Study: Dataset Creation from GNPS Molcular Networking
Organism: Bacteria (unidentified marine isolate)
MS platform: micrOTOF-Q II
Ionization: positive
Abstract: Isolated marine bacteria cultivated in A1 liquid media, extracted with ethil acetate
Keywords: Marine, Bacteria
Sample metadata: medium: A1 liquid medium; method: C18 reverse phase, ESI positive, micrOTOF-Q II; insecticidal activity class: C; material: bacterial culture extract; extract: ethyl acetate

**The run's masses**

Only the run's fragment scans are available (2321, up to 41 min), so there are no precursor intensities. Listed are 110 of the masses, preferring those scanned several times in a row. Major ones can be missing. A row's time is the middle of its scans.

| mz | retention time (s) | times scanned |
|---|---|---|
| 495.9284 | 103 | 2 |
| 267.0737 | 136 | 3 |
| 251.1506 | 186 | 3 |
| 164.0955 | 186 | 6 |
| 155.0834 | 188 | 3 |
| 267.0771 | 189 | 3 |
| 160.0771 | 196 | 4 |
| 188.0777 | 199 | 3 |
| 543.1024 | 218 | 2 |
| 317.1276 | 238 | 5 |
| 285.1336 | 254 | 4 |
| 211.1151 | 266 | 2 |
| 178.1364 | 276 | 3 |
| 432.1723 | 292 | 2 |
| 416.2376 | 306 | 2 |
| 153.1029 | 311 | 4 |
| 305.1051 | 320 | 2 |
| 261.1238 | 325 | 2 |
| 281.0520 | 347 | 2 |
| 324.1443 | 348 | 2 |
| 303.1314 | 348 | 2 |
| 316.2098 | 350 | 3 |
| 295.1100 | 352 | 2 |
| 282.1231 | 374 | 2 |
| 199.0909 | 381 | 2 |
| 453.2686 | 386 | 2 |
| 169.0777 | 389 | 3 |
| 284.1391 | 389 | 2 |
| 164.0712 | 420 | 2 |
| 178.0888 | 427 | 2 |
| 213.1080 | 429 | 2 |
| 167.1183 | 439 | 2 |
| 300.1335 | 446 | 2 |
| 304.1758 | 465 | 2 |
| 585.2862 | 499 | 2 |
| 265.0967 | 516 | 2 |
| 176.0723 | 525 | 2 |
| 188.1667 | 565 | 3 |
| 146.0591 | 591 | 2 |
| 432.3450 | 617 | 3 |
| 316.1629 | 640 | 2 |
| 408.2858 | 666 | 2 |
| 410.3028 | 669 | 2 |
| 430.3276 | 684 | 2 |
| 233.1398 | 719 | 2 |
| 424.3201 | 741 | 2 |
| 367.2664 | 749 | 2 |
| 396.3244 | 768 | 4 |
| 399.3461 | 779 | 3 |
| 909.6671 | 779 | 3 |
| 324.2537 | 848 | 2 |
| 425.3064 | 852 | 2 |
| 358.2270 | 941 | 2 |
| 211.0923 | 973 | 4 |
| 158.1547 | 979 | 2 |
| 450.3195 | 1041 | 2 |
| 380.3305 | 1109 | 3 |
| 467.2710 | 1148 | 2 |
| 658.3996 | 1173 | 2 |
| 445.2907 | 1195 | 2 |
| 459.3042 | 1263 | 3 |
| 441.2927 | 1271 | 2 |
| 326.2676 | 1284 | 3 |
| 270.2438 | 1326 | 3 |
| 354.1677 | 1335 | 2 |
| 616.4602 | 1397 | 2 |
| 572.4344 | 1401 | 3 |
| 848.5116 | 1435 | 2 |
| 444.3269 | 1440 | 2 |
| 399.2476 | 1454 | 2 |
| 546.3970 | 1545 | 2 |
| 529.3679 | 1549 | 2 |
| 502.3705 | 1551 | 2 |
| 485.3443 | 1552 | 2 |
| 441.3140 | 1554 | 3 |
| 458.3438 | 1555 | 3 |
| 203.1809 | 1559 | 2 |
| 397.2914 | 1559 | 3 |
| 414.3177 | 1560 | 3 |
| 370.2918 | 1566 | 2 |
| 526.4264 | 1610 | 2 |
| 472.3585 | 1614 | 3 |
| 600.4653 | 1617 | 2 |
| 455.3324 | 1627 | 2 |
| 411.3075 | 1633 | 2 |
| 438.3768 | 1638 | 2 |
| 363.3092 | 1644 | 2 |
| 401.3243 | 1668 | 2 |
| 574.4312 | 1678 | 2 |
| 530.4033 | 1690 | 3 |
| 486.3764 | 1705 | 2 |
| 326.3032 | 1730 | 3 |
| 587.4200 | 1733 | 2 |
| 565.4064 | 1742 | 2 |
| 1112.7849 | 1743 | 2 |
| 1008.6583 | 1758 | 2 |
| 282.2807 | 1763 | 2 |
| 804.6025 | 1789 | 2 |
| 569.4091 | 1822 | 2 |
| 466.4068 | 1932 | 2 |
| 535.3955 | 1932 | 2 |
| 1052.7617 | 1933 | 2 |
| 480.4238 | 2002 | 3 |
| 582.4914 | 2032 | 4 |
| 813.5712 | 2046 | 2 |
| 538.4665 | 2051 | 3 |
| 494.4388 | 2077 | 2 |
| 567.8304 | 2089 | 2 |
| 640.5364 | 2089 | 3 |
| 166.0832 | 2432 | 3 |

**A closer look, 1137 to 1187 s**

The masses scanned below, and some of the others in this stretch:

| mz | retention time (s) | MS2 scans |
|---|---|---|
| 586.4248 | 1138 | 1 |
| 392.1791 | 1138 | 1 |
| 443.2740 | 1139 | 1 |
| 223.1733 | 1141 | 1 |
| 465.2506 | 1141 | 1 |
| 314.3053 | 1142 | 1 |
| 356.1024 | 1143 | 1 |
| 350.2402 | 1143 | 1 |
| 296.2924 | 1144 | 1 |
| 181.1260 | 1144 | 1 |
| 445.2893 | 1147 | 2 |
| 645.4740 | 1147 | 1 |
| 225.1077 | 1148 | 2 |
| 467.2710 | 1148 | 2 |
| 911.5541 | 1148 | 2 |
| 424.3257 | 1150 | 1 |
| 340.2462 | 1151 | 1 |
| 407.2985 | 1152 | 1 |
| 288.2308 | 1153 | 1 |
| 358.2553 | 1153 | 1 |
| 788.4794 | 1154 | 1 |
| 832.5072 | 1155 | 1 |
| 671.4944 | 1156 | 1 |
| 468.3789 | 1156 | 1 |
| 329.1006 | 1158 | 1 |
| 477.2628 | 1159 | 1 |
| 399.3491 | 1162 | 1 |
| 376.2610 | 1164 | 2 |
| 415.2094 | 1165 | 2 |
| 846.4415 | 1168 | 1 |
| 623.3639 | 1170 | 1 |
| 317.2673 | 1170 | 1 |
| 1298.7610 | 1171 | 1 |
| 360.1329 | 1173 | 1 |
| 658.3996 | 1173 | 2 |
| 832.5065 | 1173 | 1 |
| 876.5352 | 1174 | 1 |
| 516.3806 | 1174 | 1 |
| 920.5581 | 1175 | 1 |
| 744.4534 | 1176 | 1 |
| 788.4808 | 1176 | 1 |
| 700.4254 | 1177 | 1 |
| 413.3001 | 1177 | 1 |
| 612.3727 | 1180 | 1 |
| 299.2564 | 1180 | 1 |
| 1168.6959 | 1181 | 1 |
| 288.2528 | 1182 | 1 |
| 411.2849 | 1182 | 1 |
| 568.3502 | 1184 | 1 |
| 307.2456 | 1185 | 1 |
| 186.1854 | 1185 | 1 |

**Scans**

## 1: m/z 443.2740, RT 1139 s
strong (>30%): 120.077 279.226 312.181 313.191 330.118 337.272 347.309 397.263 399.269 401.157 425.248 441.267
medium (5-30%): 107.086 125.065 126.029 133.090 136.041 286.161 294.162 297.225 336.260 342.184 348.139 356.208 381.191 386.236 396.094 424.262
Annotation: Losses from the precursor: CH2O2 to 397.263. Low-mass fragments fit 107.086 C8H11+. No formula scored well. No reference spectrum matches.

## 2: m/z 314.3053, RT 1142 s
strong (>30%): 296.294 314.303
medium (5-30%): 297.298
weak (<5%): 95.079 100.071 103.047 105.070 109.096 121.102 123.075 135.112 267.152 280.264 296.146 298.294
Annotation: Formula C19H39NO2 ([M+H]+), rings plus double bonds: 1. No structure assigned.
Fragment ions: 314.303 C19H40NO2+ (precursor) | 296.294 C19H38NO+

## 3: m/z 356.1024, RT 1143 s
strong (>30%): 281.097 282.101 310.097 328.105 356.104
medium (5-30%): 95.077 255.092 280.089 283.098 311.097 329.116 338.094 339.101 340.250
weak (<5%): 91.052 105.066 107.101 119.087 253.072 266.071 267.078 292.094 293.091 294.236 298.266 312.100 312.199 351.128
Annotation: C21H14N3O3+; most likely C21H13N3O3 as [M+H]+. No structure assigned.
Fragment ions: 356.104 C21H14N3O3+ (precursor) | 338.094 C21H12N3O2+ | 328.105 C20H14N3O2+ | 310.097 C20H12N3O+ | 282.101 C19H12N3+ | 280.089 C19H10N3+ | 255.092 C18H11N2+ | 91.052 C7H7+
Chance of each structure for C21H13N3O3 [M+H]+: 0.33 O=C(O)c1cc2c([nH]c3ccccc32)c(=O)c(-c2c[nH]c3ccccc23)n1 | 0.04 Pityriacitrin B, O=C(O)c1cc2c([nH]c3ccccc32)c(C(=O)c2c[nH]c3ccccc23)n1 | 0.63 other

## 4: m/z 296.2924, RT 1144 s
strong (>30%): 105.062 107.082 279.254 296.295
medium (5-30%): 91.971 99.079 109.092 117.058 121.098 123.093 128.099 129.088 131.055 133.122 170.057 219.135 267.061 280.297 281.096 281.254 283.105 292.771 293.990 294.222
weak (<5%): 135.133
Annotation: No formula scored well. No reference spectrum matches.

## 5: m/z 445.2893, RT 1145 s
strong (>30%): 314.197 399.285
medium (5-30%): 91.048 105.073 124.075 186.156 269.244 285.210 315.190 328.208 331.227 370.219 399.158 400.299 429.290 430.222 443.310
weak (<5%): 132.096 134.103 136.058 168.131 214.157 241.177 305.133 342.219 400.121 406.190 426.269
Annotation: Losses from the precursor: CH2O2 to 399.285. Tentative formulas, best first: C22H41N2O7+ 0.35. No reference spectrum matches.

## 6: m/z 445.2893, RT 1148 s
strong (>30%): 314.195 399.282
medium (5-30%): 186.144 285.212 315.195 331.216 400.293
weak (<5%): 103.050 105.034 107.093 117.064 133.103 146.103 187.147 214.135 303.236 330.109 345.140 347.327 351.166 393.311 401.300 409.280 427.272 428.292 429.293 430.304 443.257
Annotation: Losses from the precursor: CH2O2 to 399.282. Tentative formulas, best first: C26H41N2O2S+ 0.15. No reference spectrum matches.

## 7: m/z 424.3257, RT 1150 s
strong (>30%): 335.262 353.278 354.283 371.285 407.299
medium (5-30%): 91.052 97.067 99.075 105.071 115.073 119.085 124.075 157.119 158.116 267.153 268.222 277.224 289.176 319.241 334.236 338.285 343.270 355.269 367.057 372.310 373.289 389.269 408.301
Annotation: Losses from the precursor: NH3 to 407.299. Tentative formulas, best first: C25H46NO2S+ 0.65. If C25H46NO2S+: fragments: 407.299 C25H43O2S+, 355.269 C21H39O2S+, 319.241 C21H35S+, 158.116 C8H16NO2+, 124.075 C7H10NO+, 119.085 C9H11+, 115.073 C6H11O2+, 91.052 C7H7+. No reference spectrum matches.

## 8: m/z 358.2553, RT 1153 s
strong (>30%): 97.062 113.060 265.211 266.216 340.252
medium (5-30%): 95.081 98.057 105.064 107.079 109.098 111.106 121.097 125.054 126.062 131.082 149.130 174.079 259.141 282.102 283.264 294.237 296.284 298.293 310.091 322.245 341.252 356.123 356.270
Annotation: Losses from the precursor: CH2O2 + H2O to 294.237. Low-mass fragments fit 105.064 C3H9N2O2+. No formula scored well. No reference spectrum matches.

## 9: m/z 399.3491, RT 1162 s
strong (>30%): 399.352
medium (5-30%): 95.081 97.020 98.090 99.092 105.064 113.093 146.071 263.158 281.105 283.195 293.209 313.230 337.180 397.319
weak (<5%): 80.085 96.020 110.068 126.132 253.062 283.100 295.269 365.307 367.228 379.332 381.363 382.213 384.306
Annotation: Low-mass fragments fit 105.064 C3H9N2O2+, 99.092 C5H11N2+. No formula scored well. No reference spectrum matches.

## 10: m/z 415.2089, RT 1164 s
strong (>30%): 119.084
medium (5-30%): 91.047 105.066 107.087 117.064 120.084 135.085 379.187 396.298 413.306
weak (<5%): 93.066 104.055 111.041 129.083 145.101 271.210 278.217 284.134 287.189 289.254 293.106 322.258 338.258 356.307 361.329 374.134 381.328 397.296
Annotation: Composition C22H32NaO6+; not identified further. A better scan would help confirm this.
Fragment ions: 107.087 C8H11+

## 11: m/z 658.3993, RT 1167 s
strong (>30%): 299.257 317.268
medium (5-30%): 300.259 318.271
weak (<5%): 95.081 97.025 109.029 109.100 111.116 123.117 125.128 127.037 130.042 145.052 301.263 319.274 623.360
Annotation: Ion formula probably C30H60NO14+.
Fragment ions: 317.268 C18H37O4+ | 299.257 C18H35O3+

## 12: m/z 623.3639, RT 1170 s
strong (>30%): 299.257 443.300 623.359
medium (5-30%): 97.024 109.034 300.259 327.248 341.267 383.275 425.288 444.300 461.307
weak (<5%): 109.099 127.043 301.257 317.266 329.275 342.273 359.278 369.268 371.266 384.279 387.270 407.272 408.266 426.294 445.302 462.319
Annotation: Losses from the precursor: C6H10O5 to 461.307, C6H12O6 to 443.300, C12H20O10 to 299.257. No formula scored well. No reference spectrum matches.

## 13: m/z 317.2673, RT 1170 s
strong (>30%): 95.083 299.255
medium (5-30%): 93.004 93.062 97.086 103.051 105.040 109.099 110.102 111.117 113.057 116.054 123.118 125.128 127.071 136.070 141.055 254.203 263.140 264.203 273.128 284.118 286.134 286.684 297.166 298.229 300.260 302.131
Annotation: Ion formula probably C18H37O4+.

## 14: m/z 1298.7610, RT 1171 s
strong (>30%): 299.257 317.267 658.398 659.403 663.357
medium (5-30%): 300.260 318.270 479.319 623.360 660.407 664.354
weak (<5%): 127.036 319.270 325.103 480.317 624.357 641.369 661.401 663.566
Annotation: Composition C60H116NO28+; not identified further. This ion alone may not settle the call. Some main peaks are unassigned, so the spectrum may be mixed.

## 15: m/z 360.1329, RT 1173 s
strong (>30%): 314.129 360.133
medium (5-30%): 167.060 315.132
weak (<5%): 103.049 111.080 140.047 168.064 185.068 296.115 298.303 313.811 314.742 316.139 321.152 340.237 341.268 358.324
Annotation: [M+H]+ of C21H17N3O3; best candidate, uncertain: O=C(NC(Cc1ccccc1)C(=O)O)c1nccc2c1[nH]c1ccccc12. Likely class: Carboxylic acids and derivatives.
Fragment ions: 360.133 C21H18N3O3+ (precursor) | 314.129 C20H16N3O+ | 167.060 C11H7N2+
Chance of each structure for C21H17N3O3 [M+H]+: 0.65 O=C(NC(Cc1ccccc1)C(=O)O)c1nccc2c1[nH]c1ccccc12 | 0.04 O=C(NC(Cc1ccccc1)C(=O)O)c1cc2c(cn1)[nH]c1ccccc12 | 0.31 other

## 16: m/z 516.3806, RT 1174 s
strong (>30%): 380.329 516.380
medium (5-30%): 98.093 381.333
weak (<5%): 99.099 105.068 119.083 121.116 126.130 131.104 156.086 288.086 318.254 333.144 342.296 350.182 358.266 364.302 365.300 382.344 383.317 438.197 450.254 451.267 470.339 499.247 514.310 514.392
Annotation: Ion formula probably C35H50NO2+.
Fragment ions: 516.380 C35H50NO2+ (precursor) | 380.329 C27H42N+
Chance of each structure for C35H49NO2 [M+H]+: 0.08 CC1CCC2C(C)C3C(CC4C5CC=C6CC(OC(=O)Cc7ccccc7)CCC6(C)C5CCC43C)N2C1 (in silico) | 0.06 CC1CCC2C(C)C3CCC4C(CC5C4CC=C4CC(OC(=O)Cc6ccccc6)CCC45C)C3CN2C1 (in silico) | 0.86 other

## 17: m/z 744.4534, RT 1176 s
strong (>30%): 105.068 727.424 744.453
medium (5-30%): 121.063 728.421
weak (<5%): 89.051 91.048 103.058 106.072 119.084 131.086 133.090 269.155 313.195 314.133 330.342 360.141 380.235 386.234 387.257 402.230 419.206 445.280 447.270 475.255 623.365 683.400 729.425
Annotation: Losses from the precursor: NH3 to 727.424. Tentative formulas, best first: C48H59FN3O3+ 0.12. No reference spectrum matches.

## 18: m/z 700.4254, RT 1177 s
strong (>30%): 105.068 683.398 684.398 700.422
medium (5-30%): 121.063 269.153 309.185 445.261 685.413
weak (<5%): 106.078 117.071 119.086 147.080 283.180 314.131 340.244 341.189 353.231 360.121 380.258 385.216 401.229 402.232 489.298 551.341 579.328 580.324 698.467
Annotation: Losses from the precursor: NH3 to 683.398. Tentative formulas, best first: C36H62NO12+ 0.47; C43H58NO7+ 0.15. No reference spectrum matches.

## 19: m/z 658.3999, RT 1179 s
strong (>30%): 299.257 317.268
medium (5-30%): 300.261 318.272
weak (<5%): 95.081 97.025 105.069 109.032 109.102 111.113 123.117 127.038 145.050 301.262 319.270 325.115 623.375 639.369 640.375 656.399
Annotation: Ion formula probably C30H60NO14+.
Fragment ions: 317.268 C18H37O4+ | 299.257 C18H35O3+

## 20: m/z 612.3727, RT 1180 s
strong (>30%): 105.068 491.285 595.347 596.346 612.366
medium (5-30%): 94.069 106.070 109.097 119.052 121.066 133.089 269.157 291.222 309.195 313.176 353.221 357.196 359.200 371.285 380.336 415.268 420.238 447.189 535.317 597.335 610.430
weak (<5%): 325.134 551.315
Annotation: Losses from the precursor: NH3 to 595.347. No formula scored well. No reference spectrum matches.

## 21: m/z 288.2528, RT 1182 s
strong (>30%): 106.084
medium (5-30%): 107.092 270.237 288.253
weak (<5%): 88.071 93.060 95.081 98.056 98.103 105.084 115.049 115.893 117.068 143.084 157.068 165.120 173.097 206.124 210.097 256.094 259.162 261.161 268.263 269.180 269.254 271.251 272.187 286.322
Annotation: [M+H]+ of C16H33NO3; a weak lead is Lauryl diethanolamide, CCCCCCCCCCCC(=O)N(CCO)CCO or something close to it. Likely class: Fatty Acyls.
Fragment ions: 288.253 C16H34NO3+ (precursor) | 106.084 C4H12NO2+

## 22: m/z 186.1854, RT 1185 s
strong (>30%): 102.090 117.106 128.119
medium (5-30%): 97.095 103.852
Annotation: C11H24NO+; most likely C11H23NO as [M+H]+. No structure assigned.
Fragment ions: 102.090 C5H12NO+

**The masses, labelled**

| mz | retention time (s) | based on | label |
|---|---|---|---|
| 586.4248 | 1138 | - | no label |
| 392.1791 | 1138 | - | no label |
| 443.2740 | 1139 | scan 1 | no label |
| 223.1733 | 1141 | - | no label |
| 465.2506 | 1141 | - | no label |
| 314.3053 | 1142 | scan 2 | probably C19H39NO2 [M+H]+ |
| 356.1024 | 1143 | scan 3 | probably C21H13N3O3 [M+H]+ |
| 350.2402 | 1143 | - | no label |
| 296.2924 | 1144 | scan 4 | no label |
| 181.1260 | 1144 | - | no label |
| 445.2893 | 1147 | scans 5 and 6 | no label |
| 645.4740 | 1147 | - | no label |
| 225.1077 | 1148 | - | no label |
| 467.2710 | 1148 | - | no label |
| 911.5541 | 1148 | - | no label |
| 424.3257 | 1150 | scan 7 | no label |
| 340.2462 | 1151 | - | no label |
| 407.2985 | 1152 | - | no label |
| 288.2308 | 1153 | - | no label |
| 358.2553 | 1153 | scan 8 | no label |
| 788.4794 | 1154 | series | probably an ethoxylated polymer, in a series with steps of C2H4O |
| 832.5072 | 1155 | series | probably an ethoxylated polymer, in a series with steps of C2H4O |
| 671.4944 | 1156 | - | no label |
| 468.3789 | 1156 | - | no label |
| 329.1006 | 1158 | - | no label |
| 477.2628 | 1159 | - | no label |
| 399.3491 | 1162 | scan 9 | no label |
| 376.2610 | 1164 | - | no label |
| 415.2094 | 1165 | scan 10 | probably C22H32NaO6+ |
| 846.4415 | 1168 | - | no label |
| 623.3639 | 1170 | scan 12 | no label |
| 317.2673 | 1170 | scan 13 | tentatively C18H37O4+ |
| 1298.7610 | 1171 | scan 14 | probably C60H116NO28+ (the spectrum may be mixed) |
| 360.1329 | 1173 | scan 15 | tentatively O=C(NC(Cc1ccccc1)C(=O)O)c1nccc2c1[nH]c1ccccc12, C21H17N3O3 [M+H]+ |
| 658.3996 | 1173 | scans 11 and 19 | tentatively C30H60NO14+ |
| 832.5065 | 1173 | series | probably an ethoxylated polymer, in a series with steps of C2H4O |
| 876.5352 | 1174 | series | probably an ethoxylated polymer, in a series with steps of C2H4O |
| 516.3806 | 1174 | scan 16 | tentatively C35H50NO2+ |
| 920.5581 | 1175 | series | probably an ethoxylated polymer, in a series with steps of C2H4O |
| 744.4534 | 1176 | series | probably an ethoxylated polymer, in a series with steps of C2H4O |
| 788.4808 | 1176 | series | probably an ethoxylated polymer, in a series with steps of C2H4O |
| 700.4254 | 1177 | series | probably an ethoxylated polymer, in a series with steps of C2H4O |
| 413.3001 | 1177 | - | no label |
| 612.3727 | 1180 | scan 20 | no label |
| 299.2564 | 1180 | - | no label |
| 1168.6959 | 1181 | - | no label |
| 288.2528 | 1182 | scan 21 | tentatively Lauryl diethanolamide or an isomer, C16H33NO3 [M+H]+, usually a lab contaminant |
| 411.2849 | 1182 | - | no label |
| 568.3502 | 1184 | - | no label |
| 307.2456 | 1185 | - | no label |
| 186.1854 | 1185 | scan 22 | probably C11H23NO [M+H]+ |